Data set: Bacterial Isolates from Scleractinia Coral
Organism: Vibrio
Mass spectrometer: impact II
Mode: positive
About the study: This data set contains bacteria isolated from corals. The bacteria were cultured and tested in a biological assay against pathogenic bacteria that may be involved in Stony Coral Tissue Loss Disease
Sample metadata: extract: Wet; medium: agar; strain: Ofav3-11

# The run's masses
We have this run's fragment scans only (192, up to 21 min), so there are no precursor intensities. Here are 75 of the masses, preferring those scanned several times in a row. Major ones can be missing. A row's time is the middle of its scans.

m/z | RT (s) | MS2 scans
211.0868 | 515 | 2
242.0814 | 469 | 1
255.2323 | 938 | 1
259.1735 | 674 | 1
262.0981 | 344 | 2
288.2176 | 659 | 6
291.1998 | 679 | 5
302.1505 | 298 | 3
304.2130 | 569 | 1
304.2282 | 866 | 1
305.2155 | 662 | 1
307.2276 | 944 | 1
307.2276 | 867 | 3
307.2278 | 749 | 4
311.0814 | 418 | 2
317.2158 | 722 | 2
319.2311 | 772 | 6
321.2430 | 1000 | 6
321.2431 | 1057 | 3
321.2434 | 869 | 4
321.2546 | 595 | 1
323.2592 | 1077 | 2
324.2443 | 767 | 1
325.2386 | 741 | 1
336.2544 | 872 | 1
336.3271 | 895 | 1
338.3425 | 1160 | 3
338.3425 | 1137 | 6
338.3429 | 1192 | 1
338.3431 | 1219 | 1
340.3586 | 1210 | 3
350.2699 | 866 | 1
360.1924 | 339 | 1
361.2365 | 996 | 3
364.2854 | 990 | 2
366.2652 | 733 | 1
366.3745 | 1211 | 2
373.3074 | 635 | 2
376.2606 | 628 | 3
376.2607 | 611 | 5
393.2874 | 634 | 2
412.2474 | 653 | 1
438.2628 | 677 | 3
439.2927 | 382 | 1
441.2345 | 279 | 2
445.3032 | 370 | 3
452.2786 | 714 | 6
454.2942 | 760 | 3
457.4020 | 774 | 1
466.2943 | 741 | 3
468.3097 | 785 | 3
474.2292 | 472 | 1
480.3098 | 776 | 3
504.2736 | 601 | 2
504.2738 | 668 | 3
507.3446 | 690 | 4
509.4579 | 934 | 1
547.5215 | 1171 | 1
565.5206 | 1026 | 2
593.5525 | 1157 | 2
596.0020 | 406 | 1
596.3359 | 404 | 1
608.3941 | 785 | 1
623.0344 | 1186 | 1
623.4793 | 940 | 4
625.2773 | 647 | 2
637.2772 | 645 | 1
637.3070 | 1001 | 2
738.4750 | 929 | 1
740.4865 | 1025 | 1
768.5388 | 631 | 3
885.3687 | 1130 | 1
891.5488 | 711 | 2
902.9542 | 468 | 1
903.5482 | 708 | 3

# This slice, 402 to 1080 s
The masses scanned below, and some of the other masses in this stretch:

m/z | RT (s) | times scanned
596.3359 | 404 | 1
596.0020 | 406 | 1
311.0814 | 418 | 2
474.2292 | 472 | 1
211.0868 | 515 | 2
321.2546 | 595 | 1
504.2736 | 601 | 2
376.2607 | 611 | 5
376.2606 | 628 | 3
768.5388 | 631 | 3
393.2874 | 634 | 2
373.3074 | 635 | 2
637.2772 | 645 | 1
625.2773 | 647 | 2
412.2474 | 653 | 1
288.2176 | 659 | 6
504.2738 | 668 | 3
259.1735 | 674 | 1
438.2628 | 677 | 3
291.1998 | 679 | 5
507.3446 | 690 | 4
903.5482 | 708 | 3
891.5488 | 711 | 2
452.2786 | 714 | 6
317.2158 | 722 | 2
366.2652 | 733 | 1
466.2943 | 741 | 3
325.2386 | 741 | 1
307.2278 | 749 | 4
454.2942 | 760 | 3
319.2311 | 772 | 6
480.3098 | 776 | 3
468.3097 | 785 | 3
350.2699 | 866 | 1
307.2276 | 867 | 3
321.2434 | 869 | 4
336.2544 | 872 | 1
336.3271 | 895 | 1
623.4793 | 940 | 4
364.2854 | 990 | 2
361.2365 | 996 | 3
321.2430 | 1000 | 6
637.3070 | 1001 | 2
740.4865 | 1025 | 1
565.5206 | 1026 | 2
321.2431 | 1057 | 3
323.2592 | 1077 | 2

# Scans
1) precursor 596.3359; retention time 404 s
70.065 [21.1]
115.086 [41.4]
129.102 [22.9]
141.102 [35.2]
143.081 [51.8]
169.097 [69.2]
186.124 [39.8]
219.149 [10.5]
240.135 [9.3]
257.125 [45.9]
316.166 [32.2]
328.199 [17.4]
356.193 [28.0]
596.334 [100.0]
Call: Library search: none. No formula scored well. By mass alone: 143.081 C6H11N2O2+, 115.086 C5H11N2O+, 70.065 C4H8N+.

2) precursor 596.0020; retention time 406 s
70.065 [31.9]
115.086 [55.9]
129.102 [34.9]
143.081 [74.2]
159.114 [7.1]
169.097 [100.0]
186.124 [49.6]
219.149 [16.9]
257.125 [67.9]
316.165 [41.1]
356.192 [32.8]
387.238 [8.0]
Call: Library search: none. No formula scored well. By mass alone: 143.081 C6H11N2O2+, 115.086 C5H11N2O+, 70.065 C4H8N+.

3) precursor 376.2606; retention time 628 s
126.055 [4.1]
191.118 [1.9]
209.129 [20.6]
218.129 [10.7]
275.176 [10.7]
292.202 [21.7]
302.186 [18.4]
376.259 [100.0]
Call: [M+H]+ of C21H33N3O3; best candidate, uncertain: CC(C)(C)C(=O)Nc1cc(NC(=O)C(C)(C)C)cc(NC(=O)C(C)(C)C)c1. Confidence 0.69.
Candidates for C21H33N3O3 [M+H]+, with the chance of each:
CC(C)(C)C(=O)Nc1cc(NC(=O)C(C)(C)C)cc(NC(=O)C(C)(C)C)c1 0.69
none of these 0.31
Annotated peaks:
m/z 126.055 C6H8NO2+
m/z 191.118 C11H15N2O+
m/z 209.129 C11H17N2O2+
m/z 218.129 C12H16N3O+
m/z 275.176 C16H23N2O2+
m/z 292.202 C16H26N3O2+ loss of C5H8O
m/z 302.186 C17H24N3O2+ loss of C4H10O
m/z 376.259 C21H34N3O3+ precursor

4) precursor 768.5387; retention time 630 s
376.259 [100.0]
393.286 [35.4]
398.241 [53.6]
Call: Appears at about the same time as scan 3, and together they fit one molecule, C21H33N3O3, as [M+H]+ there and [2M+NH4]+ here. [2M+NH4]+ of C21H33N3O3; best candidate, uncertain: CC(C)(C)C(=O)Nc1cc(NC(=O)C(C)(C)C)cc(NC(=O)C(C)(C)C)c1. This ion alone may not settle the call. Confidence 0.54.
Annotated peaks:
m/z 376.259 C21H34N3O3+
m/z 393.286 C21H37N4O3+
m/z 398.241 C18H32N5O5+

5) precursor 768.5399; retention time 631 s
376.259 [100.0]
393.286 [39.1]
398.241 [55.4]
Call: Appears at about the same time as scan 3, and the two masses fit one molecule, C21H33N3O3, as [M+H]+ there and [2M+NH4]+ here. That would make the ion C42H70N7O6+.
Annotated peaks:
m/z 376.259 C21H34N3O3+
m/z 393.286 C21H37N4O3+

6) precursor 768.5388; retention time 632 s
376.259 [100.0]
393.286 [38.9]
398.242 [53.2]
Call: Elutes with scan 3, and together they fit one molecule, C21H33N3O3, as [M+H]+ there and [2M+NH4]+ here. [2M+NH4]+ of C21H33N3O3; best candidate, uncertain: CC(C)(C)C(=O)Nc1cc(NC(=O)C(C)(C)C)cc(NC(=O)C(C)(C)C)c1. This ion alone may not settle the call. Confidence 0.58.
Annotated peaks:
m/z 376.259 C21H34N3O3+
m/z 393.286 C21H37N4O3+

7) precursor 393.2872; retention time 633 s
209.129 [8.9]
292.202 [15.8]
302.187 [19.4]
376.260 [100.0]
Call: [M+NH4]+ of C21H33N3O3; best candidate, uncertain: CC(C)(C)C(=O)Nc1cc(NC(=O)C(C)(C)C)cc(NC(=O)C(C)(C)C)c1. Confidence 0.65.
Candidates for C21H33N3O3 [M+NH4]+, with the chance of each:
CC(C)(C)C(=O)Nc1cc(NC(=O)C(C)(C)C)cc(NC(=O)C(C)(C)C)c1 0.65
N-[3,5-bis(2-methylbutanoylamino)phenyl]-2-methylbutanamide, CCC(C)C(=O)Nc1cc(NC(=O)C(C)CC)cc(NC(=O)C(C)CC)c1 0.05
none of these 0.30
Annotated peaks:
m/z 209.129 C11H17N2O2+
m/z 292.202 C16H26N3O2+
m/z 302.187 C19H26O3+•
m/z 376.260 C21H34N3O3+ loss of NH3

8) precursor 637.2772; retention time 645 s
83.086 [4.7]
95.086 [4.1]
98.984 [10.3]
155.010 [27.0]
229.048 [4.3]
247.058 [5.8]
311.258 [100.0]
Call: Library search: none. Candidate ion formulas, none certain: C37H42NaO8+ 0.23.

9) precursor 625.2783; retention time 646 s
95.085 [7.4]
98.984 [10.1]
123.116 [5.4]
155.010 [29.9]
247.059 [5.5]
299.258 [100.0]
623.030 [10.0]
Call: Likely formula C24H50O14P2 ([M+H]+, ion C24H51O14P2+). Confidence 0.86.
Candidates for C24H50O14P2 [M+H]+, with the chance of each:
CCC(C)CCCCCCCCCCC(=O)OCC(O)COP(=O)(O)OCC(O)COP(=O)(O)OCC(O)CO (in silico) 0.09
CCCCCCCCCCCCCCC(=O)OCC(O)COP(=O)(O)OCC(O)COP(=O)(O)OCC(O)CO (in silico) 0.05
CC(C)CCCCCCCCCCCC(=O)OCC(O)COP(=O)(O)OCC(O)COP(=O)(O)OCC(O)CO (in silico) 0.04
none of these 0.82
Annotated peaks:
m/z 95.085 C7H11+
m/z 98.984 H4O4P+
m/z 123.116 C9H15+
m/z 155.010 C3H8O5P+
m/z 299.258 C18H35O3+

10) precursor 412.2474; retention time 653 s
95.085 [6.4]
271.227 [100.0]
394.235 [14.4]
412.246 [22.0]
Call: Probably LPE 13:0, C18H38NO7P, as [M+H]+. Confidence 0.72.
Annotated peaks:
m/z 95.085 C7H11+
m/z 271.227 C16H31O3+
m/z 394.235 C18H37NO6P+ loss of H2O
m/z 412.246 C18H39NO7P+ precursor

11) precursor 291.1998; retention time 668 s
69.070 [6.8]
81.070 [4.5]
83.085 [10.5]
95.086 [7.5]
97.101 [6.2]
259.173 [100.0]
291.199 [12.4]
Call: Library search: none. Candidate ion formulas, none certain: C15H31O3S+ 0.36. Mass differences fit CH4O to 259.173. By mass alone: 97.101 C7H13+, 83.085 C6H11+, 69.070 C5H9+.

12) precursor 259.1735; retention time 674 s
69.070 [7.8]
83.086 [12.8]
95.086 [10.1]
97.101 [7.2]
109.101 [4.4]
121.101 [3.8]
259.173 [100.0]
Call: Best ion formula, uncertain: C14H27O2S+. Confidence 0.59.
Annotated peaks:
m/z 69.070 C5H9+
m/z 83.086 C6H11+
m/z 95.086 C7H11+
m/z 97.101 C7H13+
m/z 109.101 C8H13+
m/z 121.101 C9H13+
m/z 259.173 C14H27O2S+ precursor

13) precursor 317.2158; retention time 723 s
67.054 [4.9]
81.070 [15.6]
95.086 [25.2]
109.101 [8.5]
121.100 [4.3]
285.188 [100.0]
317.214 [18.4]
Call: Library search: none. Candidate ion formulas, none certain: C17H33O3S+ 0.41. By mass alone: 109.101 C8H13+, 95.086 C7H11+, 81.070 C6H9+.

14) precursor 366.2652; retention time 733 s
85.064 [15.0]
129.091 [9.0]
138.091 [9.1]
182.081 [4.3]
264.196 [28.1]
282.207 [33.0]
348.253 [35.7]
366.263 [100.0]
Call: Likely formula C21H35NO4 ([M+H]+, ion C21H36NO4+). Confidence 0.75.
Annotated peaks:
m/z 85.064 C5H9O+
m/z 129.091 C7H13O2+
m/z 138.091 C8H12NO+
m/z 182.081 C9H12NO3+
m/z 264.196 C16H26NO2+
m/z 282.207 C16H28NO3+ loss of C5H8O
m/z 348.253 C21H34NO3+ loss of H2O
m/z 366.263 C21H36NO4+ precursor

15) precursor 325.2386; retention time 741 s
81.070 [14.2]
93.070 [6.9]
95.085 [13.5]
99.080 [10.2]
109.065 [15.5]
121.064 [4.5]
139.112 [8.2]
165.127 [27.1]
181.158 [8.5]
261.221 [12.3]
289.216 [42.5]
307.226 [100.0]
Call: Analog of FA 18:3;O2; mass difference +14.0157, +CH2. Ion C19H33O4+, neutral C19H32O4. The formula is firmer than the structure.
Annotated peaks:
m/z 81.070 C6H9+
m/z 93.070 C7H9+
m/z 95.085 C7H11+
m/z 99.080 C6H11O+
m/z 139.112 C9H15O+
m/z 165.127 C11H17O+
m/z 261.221 C18H29O+ loss of CH2O2 + H2O
m/z 289.216 C19H29O2+ loss of 2 H2O
m/z 307.226 C19H31O3+ loss of H2O

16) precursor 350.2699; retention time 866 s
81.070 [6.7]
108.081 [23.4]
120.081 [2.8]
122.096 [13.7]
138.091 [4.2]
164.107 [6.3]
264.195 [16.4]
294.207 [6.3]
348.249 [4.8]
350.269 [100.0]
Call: Composition C21H36NO3+; not identified further. Confidence 0.96.
Annotated peaks:
m/z 81.070 C6H9+
m/z 108.081 C7H10N+
m/z 120.081 C8H10N+
m/z 122.096 C8H12N+
m/z 138.091 C8H12NO+
m/z 164.107 C10H14NO+
m/z 264.195 C16H26NO2+ loss of C5H10O
m/z 294.207 C17H28NO3+ loss of C4H8
m/z 350.269 C21H36NO3+ precursor

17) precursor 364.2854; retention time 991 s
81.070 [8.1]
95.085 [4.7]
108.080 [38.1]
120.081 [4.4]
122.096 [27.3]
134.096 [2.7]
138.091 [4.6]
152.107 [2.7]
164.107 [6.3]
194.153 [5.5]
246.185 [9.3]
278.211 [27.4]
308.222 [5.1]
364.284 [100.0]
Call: Composition C22H38NO3+; not identified further. Confidence 0.99.
Annotated peaks:
m/z 81.070 C6H9+
m/z 95.085 C7H11+
m/z 108.080 C7H10N+
m/z 120.081 C8H10N+
m/z 122.096 C8H12N+
m/z 134.096 C9H12N+
m/z 138.091 C8H12NO+
m/z 152.107 C9H14NO+
m/z 164.107 C10H14NO+
m/z 194.153 C12H20NO+
m/z 246.185 C16H24NO+
m/z 278.211 C17H28NO2+ loss of C5H10O
m/z 308.222 C18H30NO3+ loss of C4H8
m/z 364.284 C22H38NO3+ precursor

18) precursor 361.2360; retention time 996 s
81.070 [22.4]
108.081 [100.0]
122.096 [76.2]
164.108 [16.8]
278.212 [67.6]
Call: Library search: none. No formula scored well. By mass alone: 122.096 C8H12N+, 108.081 C7H10N+, 81.070 C6H9+.

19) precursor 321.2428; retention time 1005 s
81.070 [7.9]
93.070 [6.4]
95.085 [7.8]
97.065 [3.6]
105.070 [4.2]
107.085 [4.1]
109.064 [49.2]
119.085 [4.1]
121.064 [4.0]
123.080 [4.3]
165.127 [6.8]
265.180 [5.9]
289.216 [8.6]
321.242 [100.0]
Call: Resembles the [M+H-H2O]+ spectrum of 1-Naphthalenepentanoic acid, decahydro-2-hydroxy-beta,2,5,5,8a-pentamethyl-, (betaS,1R,2R,8aS)- (CC(CCC1C(C)(O)CCC2C(C)(C)CCCC21C)CC(=O)O, m/z 307.2632); the precursor differs by +O -H2. That gives C20H33O3+. The formula is firmer than the structure.
Annotated peaks:
m/z 81.070 C6H9+
m/z 93.070 C7H9+
m/z 95.085 C7H11+
m/z 97.065 C6H9O+
m/z 105.070 C8H9+
m/z 107.085 C8H11+
m/z 109.064 C7H9O+
m/z 119.085 C9H11+
m/z 121.064 C8H9O+
m/z 123.080 C8H11O+
m/z 165.127 C11H17O+
m/z 265.180 C16H25O3+ loss of C4H8
m/z 321.242 C20H33O3+ precursor

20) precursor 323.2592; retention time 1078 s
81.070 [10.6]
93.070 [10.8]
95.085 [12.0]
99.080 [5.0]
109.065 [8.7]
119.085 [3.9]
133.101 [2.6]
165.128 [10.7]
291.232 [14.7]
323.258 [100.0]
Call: Likely formula C20H34O3 ([M+H]+, ion C20H35O3+). Confidence 0.74.
Annotated peaks:
m/z 81.070 C6H9+
m/z 93.070 C7H9+
m/z 95.085 C7H11+
m/z 99.080 C6H11O+
m/z 109.065 C7H9O+
m/z 119.085 C9H11+
m/z 133.101 C10H13+
m/z 165.128 C11H17O+
m/z 291.232 C19H31O2+ loss of CH4O
m/z 323.258 C20H35O3+ precursor

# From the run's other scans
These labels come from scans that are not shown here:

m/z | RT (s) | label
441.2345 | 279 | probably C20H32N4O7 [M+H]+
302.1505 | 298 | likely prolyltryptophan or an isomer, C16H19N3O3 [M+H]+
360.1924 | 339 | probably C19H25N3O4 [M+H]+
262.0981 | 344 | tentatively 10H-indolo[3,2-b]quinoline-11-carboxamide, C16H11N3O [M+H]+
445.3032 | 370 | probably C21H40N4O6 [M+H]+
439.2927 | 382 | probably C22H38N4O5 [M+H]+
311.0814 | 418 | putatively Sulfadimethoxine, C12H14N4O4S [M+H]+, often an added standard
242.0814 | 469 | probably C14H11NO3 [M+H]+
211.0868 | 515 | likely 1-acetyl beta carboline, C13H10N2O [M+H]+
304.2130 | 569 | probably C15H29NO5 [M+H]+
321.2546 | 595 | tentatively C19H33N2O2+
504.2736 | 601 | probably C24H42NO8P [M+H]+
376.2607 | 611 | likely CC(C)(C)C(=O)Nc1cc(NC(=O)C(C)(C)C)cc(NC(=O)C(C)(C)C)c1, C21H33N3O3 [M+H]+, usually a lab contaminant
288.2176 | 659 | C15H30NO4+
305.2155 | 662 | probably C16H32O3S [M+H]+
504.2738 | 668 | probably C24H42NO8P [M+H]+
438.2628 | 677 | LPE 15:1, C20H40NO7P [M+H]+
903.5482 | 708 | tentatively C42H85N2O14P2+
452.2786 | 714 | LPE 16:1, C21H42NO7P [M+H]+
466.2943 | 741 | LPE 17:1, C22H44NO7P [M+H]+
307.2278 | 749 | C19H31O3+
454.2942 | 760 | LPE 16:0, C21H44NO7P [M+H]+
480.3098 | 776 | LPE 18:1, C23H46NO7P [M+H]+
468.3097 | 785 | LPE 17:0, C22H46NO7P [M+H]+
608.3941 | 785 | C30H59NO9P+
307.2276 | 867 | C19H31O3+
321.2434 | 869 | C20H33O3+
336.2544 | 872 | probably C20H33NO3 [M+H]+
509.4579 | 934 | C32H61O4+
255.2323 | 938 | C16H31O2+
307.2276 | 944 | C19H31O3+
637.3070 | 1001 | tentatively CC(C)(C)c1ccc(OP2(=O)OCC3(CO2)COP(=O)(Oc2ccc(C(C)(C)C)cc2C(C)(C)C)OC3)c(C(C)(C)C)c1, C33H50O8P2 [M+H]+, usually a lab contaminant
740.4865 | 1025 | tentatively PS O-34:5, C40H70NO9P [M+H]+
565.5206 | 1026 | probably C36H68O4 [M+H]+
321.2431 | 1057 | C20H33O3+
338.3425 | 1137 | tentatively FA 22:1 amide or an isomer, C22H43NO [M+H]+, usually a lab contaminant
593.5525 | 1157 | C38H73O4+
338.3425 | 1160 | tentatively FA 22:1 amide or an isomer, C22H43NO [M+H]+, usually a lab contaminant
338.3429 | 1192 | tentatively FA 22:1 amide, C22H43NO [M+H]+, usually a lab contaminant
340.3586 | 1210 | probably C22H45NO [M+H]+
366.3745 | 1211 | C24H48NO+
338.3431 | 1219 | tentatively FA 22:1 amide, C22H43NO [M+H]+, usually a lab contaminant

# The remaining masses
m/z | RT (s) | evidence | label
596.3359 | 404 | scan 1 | unknown
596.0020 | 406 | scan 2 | unknown
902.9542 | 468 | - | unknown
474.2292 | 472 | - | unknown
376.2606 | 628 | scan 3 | tentatively CC(C)(C)C(=O)Nc1cc(NC(=O)C(C)(C)C)cc(NC(=O)C(C)(C)C)c1, C21H33N3O3 [M+H]+, usually a lab contaminant
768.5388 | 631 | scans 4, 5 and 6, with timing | probably [2M+NH4]+ of the molecule that gives 376.2606 (C21H33N3O3), usually a lab contaminant
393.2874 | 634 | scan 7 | tentatively CC(C)(C)C(=O)Nc1cc(NC(=O)C(C)(C)C)cc(NC(=O)C(C)(C)C)c1, C21H33N3O3 [M+NH4]+, usually a lab contaminant
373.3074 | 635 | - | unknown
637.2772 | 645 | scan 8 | unknown
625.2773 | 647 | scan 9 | probably C24H50O14P2 [M+H]+
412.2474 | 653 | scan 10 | likely LPE 13:0, C18H38NO7P [M+H]+, often an added standard
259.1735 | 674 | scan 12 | tentatively C14H27O2S+
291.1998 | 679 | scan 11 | unknown
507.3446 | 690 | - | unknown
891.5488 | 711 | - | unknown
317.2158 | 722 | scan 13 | unknown
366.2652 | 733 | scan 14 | probably C21H35NO4 [M+H]+
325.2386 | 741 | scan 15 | C19H33O4+
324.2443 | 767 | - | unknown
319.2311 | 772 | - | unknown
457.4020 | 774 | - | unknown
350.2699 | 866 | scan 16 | C21H36NO3+
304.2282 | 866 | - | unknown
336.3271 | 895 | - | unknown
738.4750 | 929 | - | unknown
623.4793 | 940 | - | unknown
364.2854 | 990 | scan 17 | C22H38NO3+
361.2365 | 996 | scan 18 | unknown
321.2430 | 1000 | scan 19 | C20H33O3+
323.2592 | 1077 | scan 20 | probably C20H34O3 [M+H]+
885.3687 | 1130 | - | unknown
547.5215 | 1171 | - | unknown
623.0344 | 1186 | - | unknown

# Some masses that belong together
- At 628 s, 2 masses probably come from one molecule, tentatively CC(C)(C)C(=O)Nc1cc(NC(=O)C(C)(C)C)cc(NC(=O)C(C)(C)C)c1 (C21H33N3O3), usually a lab contaminant: 376.2606 [M+H]+ and 768.5388 [2M+NH4]+.